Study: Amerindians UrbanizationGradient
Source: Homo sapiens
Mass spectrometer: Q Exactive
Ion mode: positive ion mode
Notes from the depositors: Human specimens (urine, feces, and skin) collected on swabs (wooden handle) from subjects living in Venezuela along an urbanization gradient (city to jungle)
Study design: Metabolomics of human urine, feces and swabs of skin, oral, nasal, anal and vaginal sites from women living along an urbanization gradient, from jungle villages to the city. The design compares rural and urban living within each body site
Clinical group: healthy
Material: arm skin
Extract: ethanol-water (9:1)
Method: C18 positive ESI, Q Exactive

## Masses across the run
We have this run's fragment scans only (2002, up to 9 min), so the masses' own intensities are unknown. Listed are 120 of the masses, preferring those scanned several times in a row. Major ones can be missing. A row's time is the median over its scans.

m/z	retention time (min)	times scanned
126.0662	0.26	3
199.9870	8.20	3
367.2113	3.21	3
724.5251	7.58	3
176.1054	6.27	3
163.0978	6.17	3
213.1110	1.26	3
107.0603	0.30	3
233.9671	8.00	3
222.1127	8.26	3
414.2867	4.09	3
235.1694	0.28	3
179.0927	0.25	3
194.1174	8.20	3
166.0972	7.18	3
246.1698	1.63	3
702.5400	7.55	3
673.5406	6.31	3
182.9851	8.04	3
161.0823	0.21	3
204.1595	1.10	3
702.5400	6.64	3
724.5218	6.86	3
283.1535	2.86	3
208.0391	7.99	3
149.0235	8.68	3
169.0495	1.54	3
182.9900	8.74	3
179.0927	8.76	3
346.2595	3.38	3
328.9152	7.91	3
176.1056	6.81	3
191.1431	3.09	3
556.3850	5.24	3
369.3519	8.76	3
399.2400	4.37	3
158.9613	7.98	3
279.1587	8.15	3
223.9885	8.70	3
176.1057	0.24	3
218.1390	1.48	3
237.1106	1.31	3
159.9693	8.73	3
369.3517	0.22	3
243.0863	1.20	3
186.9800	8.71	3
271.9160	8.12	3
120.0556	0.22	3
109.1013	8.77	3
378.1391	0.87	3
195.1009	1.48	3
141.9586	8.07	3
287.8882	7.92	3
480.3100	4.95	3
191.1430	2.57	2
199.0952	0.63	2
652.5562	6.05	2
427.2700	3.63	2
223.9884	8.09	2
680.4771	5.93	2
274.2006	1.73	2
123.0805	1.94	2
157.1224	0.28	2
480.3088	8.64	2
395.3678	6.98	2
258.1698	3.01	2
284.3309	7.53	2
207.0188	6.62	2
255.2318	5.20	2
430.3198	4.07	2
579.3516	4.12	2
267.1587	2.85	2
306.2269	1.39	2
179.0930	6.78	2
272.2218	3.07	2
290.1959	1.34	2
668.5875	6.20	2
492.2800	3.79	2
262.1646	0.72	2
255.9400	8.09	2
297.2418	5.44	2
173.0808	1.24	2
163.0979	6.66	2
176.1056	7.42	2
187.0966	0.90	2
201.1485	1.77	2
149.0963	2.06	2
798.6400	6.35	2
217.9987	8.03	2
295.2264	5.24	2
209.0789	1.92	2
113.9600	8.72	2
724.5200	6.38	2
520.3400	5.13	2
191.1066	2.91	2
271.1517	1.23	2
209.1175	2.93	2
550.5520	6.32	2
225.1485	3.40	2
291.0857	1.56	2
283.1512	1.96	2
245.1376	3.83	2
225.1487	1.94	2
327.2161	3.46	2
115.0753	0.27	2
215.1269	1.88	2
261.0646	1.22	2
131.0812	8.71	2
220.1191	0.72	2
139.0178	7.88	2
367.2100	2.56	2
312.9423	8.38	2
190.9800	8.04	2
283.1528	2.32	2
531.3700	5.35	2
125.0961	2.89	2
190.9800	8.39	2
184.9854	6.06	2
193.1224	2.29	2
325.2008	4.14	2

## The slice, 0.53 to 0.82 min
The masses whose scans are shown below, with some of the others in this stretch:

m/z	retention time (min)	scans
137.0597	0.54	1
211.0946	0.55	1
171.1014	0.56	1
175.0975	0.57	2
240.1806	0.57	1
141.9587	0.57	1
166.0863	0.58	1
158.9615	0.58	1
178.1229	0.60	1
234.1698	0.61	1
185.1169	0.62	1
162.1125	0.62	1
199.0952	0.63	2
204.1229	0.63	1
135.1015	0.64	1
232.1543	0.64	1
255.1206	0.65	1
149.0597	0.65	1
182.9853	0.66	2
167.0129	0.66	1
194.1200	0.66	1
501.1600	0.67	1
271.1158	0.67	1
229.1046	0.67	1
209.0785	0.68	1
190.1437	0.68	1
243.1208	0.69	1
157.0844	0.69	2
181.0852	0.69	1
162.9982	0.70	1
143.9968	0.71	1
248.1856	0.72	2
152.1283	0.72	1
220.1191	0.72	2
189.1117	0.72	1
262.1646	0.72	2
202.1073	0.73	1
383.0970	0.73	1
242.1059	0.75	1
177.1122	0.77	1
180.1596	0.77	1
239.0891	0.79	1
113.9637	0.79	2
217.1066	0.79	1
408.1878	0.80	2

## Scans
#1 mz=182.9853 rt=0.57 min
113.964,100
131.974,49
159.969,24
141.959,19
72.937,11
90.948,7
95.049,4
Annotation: Likely inorganic or metal-containing ion. Estimated probability 0.80.

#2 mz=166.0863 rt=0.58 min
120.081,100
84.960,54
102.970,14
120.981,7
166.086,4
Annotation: Likely Phenylalanine, NC(Cc1ccccc1)C(=O)O (C9H11NO2, [M+H]+). Estimated probability 0.83.
Annotated peaks:
- 120.081 = C8H10N+ phenylalanine immonium
- 166.086 = C9H12NO2+ precursor
Candidates for C9H11NO2 [M+H]+, with the chance of each:
- Phenylalanine, NC(Cc1ccccc1)C(=O)O, p=83%
- something else, p=17%

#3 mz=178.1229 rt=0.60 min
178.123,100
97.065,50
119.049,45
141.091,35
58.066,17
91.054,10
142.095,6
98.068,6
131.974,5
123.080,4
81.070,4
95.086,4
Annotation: Tentatively trimethyl(phenacyl)azanium, C[N+](C)(C)CC(=O)c1ccccc1 (C11H16NO, [M]+). Estimated probability 0.69.
Annotated peaks:
- 58.066 = C3H8N+
- 81.070 = C6H9+ (C5H7NO lost)
- 91.054 = C7H7+ (C4H9NO lost)
- 95.086 = C7H11+ (C4H5NO lost)
- 97.065 = C6H9O+ (C5H7N lost)
- 119.049 = C8H7O+ (C3H9N lost)
- 178.123 = C11H16NO+ precursor
Candidates for C11H16NO [M]+, with the chance of each:
- trimethyl(phenacyl)azanium, C[N+](C)(C)CC(=O)c1ccccc1, p=69%
- something else, p=31%

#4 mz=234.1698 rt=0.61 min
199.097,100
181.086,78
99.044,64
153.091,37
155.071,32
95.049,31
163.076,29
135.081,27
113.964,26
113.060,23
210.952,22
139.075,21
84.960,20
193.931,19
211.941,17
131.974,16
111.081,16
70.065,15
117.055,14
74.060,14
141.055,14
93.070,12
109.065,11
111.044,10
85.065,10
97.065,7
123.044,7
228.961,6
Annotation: Tentative composition C11H24NO4+. This scan alone may not settle the call. Much of the strong signal is not assigned to this ion.

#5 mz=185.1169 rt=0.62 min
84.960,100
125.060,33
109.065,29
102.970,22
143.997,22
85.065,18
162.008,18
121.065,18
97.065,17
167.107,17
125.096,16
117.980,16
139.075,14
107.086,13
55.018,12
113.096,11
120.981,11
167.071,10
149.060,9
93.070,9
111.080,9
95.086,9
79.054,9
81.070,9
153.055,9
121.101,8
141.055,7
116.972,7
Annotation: C10H17O3+; most likely C10H16O3 as [M+H]+. No structure assigned. Much of the strong signal is not assigned to this ion.

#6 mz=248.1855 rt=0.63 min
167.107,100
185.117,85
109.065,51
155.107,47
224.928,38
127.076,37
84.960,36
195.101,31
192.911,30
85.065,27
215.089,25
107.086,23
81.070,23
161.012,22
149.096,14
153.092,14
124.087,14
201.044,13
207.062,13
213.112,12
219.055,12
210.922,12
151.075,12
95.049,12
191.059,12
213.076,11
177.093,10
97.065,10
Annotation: C12H26NO4+; most likely C12H22O4 as [M+NH4]+. No structure assigned. Estimated probability 0.87.
Annotated peaks:
- 81.070 = C6H9+
- 85.065 = C5H9O+
- 95.049 = C6H7O+
- 97.065 = C6H9O+
- 107.086 = C8H11+
- 109.065 = C7H9O+
- 127.076 = C7H11O2+
- 149.096 = C10H13O+
- 153.092 = C9H13O2+
- 155.107 = C9H15O2+
- 167.107 = C10H15O2+
- 185.117 = C10H17O3+

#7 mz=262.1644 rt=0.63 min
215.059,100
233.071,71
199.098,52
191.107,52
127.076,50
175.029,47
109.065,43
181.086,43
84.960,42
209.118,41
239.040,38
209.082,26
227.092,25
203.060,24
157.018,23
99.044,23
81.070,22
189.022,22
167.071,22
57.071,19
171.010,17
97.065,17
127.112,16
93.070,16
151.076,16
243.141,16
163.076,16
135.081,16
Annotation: C12H24NO5+; most likely C12H20O5 as [M+NH4]+. No structure assigned. Estimated probability 0.71.
Annotated peaks:
- 57.071 = C4H9+
- 81.070 = C6H9+
- 93.070 = C7H9+
- 97.065 = C6H9O+
- 99.044 = C5H7O2+
- 109.065 = C7H9O+
- 127.076 = C7H11O2+
- 127.112 = C8H15O+
- 135.081 = C9H11O+
- 151.076 = C9H11O2+
- 163.076 = C10H11O2+
- 167.071 = C9H11O3+
- 181.086 = C10H13O3+
- 191.107 = C12H15O2+
- 199.098 = C10H15O4+
- 209.118 = C12H17O3+ (2 H2O + NH3 lost)

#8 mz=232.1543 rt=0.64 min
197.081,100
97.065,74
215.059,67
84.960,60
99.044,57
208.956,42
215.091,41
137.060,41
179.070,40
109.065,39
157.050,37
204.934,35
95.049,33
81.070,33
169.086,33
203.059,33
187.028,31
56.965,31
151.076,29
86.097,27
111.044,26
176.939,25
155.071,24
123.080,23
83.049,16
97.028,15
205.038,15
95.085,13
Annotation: Tentative composition C11H22NO4+.

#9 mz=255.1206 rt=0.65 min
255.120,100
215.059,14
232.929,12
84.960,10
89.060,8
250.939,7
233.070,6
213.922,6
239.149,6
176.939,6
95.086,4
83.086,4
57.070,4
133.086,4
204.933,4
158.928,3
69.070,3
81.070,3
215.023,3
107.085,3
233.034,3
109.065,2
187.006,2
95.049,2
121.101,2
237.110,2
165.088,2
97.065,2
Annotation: C11H20NaO5+; most likely C11H20O5 as [M+Na]+. No structure assigned.

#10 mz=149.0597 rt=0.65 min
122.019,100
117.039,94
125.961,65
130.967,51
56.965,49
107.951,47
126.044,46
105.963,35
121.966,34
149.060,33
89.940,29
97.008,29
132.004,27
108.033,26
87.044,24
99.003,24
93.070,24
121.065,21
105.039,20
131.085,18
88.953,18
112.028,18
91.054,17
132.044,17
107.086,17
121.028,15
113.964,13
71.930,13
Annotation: Elutes with scan 2, and the two masses fit one molecule, C9H11NO2, as [M+H]+ there and [M+H-NH3]+ here. The ion is then C9H9O2+.

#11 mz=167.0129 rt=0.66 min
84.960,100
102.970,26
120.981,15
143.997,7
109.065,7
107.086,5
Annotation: Likely inorganic or metal-containing ion. Estimated probability 0.80.

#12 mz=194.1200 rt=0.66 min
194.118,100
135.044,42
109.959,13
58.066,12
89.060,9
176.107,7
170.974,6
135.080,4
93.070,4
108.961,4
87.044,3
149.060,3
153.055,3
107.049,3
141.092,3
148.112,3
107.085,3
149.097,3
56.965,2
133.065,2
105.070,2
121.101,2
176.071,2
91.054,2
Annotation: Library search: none. No confident formula. Low-mass fragments fit 149.097 C10H13O+, 141.092 C8H13O2+, 89.060 C4H9O2+, 58.066 C3H8N+.

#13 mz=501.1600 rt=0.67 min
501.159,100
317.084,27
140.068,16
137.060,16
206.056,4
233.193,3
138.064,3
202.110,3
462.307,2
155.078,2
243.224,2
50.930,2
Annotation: C20H30NaO13+; most likely C20H30O13 as [M+Na]+. No structure assigned. This scan alone may not settle the call. Estimated probability 0.90.
Annotated peaks:
- 137.060 = C8H9O2+
- 206.056 = C9H11NaO4+•
- 317.084 = C11H18NaO9+
- 501.159 = C20H30NaO13+ precursor

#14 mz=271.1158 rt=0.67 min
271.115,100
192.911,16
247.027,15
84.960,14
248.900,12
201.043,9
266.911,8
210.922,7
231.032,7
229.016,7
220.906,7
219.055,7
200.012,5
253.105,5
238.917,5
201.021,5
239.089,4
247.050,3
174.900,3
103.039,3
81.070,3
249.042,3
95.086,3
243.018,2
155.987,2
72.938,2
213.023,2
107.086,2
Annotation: Tentative composition C11H20NaO6+. This scan alone may not settle the call.

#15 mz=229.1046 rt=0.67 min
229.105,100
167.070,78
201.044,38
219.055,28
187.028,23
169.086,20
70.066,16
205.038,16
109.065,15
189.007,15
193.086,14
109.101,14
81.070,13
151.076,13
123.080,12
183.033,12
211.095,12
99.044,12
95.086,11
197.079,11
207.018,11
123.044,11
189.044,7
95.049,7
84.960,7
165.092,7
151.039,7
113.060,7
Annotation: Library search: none. No confident formula. Losses from the precursor: H2O to 211.095, CH4O to 197.079. Low-mass fragments fit 70.066 C4H8N+.

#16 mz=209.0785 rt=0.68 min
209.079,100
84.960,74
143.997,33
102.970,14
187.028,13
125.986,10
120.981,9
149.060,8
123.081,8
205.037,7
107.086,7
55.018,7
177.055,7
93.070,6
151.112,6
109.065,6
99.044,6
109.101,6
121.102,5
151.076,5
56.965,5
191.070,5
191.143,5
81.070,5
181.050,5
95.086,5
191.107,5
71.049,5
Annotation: Tentative composition C9H14NaO4+. This ion alone may not settle the call. Much of the strong signal is not assigned to this ion.

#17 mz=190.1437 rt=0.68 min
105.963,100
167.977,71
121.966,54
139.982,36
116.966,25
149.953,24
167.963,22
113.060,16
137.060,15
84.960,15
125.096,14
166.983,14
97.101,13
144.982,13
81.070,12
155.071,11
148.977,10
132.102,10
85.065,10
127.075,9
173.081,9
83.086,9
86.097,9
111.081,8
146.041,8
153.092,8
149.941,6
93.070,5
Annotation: Composition C9H20NO3+; not identified further. This scan alone may not settle the call. Much of the strong signal is not assigned to this ion.

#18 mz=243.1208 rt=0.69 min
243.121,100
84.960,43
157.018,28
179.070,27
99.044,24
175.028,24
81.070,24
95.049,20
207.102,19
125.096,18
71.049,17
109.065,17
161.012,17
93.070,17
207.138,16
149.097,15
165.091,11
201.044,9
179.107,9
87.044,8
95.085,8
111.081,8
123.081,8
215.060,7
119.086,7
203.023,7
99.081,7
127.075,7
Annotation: Tentative composition C10H20NaO5+. This ion alone may not settle the call.

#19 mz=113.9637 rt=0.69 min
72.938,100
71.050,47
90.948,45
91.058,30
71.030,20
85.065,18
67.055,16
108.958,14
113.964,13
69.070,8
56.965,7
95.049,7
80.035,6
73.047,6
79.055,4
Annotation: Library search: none. No confident formula.

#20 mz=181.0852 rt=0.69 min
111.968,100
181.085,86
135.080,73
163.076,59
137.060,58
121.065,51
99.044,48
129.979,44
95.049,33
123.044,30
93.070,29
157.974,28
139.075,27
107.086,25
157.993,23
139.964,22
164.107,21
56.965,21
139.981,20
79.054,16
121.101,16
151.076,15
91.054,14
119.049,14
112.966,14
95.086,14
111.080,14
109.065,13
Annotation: C10H13O3+; most likely C10H12O3 as [M+H]+. No structure assigned. Estimated probability 0.71.
Annotated peaks:
- 79.054 = C6H7+
- 91.054 = C7H7+ (C3H6O3 lost)
- 93.070 = C7H9+ (C3H4O3 lost)
- 95.049 = C6H7O+ (C4H6O2 lost)
- 95.086 = C7H11+ (C3H2O3 lost)
- 99.044 = C5H7O2+ (C5H6O lost)
- 107.086 = C8H11+ (C2H2O3 lost)
- 109.065 = C7H9O+ (C3H4O2 lost)
- 111.080 = C7H11O+ (C3H2O2 lost)
- 119.049 = C8H7O+ (C2H6O2 lost)
- 121.065 = C8H9O+ (C2H4O2 lost)
- 123.044 = C7H7O2+ (C3H6O lost)
- 135.080 = C9H11O+ (CH2O2 lost)
- 137.060 = C8H9O2+ (C2H4O lost)
- 139.075 = C8H11O2+ (C2H2O lost)
- 151.076 = C9H11O2+ (CH2O lost)
- 163.076 = C10H11O2+ (H2O lost)
- 181.085 = C10H13O3+ precursor

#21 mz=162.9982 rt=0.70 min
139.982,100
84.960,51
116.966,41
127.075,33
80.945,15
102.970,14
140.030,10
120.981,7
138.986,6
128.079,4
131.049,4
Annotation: Likely inorganic or metal-containing ion. This scan alone may not settle the call. Estimated probability 0.78.

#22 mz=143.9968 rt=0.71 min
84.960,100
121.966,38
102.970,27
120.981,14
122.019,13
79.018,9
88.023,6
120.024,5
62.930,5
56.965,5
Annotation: Likely inorganic or metal-containing ion. Estimated probability 0.80.

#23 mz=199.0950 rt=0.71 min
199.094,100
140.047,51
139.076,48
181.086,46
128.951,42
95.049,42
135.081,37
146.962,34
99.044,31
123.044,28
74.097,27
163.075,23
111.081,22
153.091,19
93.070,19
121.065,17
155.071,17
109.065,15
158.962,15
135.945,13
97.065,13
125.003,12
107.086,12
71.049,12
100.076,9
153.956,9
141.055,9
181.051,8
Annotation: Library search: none. No confident formula. Low-mass fragments fit 155.071 C8H11O3+, 141.055 C7H9O3+, 123.044 C7H7O2+, 121.065 C8H9O+, 111.081 C7H11O+, 109.065 C7H9O+, 107.086 C8H11+, 99.044 C5H7O2+, 97.065 C6H9O+, 95.049 C6H7O+, 93.070 C7H9+, 71.049 C4H7O+.

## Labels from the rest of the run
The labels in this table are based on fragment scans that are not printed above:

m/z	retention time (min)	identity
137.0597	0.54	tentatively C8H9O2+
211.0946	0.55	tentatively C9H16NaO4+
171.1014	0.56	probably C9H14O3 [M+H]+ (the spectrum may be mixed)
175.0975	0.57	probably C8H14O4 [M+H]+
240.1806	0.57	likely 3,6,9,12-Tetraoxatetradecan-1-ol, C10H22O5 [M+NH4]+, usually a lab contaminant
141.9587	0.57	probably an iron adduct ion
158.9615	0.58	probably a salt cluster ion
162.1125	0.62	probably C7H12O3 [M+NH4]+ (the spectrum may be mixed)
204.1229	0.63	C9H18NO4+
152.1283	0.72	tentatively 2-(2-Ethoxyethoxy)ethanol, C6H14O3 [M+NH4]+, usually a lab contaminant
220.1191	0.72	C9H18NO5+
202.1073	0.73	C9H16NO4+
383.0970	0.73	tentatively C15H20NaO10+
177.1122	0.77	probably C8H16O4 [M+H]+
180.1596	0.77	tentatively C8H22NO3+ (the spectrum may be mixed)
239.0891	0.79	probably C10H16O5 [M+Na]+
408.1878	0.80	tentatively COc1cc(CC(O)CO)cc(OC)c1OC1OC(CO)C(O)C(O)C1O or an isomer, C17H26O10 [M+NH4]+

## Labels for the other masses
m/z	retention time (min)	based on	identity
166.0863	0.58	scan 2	likely Phenylalanine, C9H11NO2 [M+H]+
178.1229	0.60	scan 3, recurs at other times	tentatively trimethyl(phenacyl)azanium, C11H16NO [M]+ (perhaps background, or a peak's tail)
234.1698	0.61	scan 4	tentatively C11H24NO4+ (the spectrum may be mixed)
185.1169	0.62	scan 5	probably C10H16O3 [M+H]+ (the spectrum may be mixed)
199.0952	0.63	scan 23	unknown
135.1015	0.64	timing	probably [M+H]+ of the molecule that gives 152.1283 (tentatively 2-(2-Ethoxyethoxy)ethanol), usually a lab contaminant
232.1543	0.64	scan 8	tentatively C11H22NO4+
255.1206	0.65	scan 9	probably C11H20O5 [M+Na]+
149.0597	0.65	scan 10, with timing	probably [M+H-NH3]+ of the molecule that gives 166.0863 (likely Phenylalanine)
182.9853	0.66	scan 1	probably an inorganic or metal-containing ion
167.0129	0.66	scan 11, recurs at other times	probably an inorganic or metal-containing ion (perhaps background, or a peak's tail)
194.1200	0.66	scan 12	unknown
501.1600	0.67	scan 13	probably C20H30O13 [M+Na]+
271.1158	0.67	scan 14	tentatively C11H20NaO6+
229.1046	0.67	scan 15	unknown
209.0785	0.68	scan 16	tentatively C9H14NaO4+ (the spectrum may be mixed)
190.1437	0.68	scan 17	probably C9H20NO3+ (the spectrum may be mixed)
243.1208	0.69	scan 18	tentatively C10H20NaO5+
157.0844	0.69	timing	probably [M+Na]+ of the molecule that gives 152.1283 (tentatively 2-(2-Ethoxyethoxy)ethanol), usually a lab contaminant
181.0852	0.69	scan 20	probably C10H12O3 [M+H]+
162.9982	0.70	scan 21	probably an inorganic or metal-containing ion
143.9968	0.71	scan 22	probably an inorganic or metal-containing ion
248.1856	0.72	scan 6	probably C12H22O4 [M+NH4]+
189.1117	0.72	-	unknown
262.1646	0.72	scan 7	probably C12H20O5 [M+NH4]+
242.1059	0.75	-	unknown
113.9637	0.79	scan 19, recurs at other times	unknown (perhaps background, or a peak's tail)
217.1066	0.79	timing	probably [M+H]+ of the molecule that gives 239.0891 (C10H16O5)

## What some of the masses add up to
- At 0.58 min, 2 masses probably come from one molecule, likely Phenylalanine (C9H11NO2): 166.0863 [M+H]+ and 149.0597 [M+H-NH3]+.
- At 0.72 min, 3 masses probably come from one molecule, tentatively 2-(2-Ethoxyethoxy)ethanol (C6H14O3), usually a lab contaminant: 152.1283 [M+NH4]+, 135.1015 [M+H]+ and 157.0844 [M+Na]+.
- At 0.79 min, 2 masses probably come from one molecule, C10H16O5: 239.0891 [M+Na]+ and 217.1066 [M+H]+.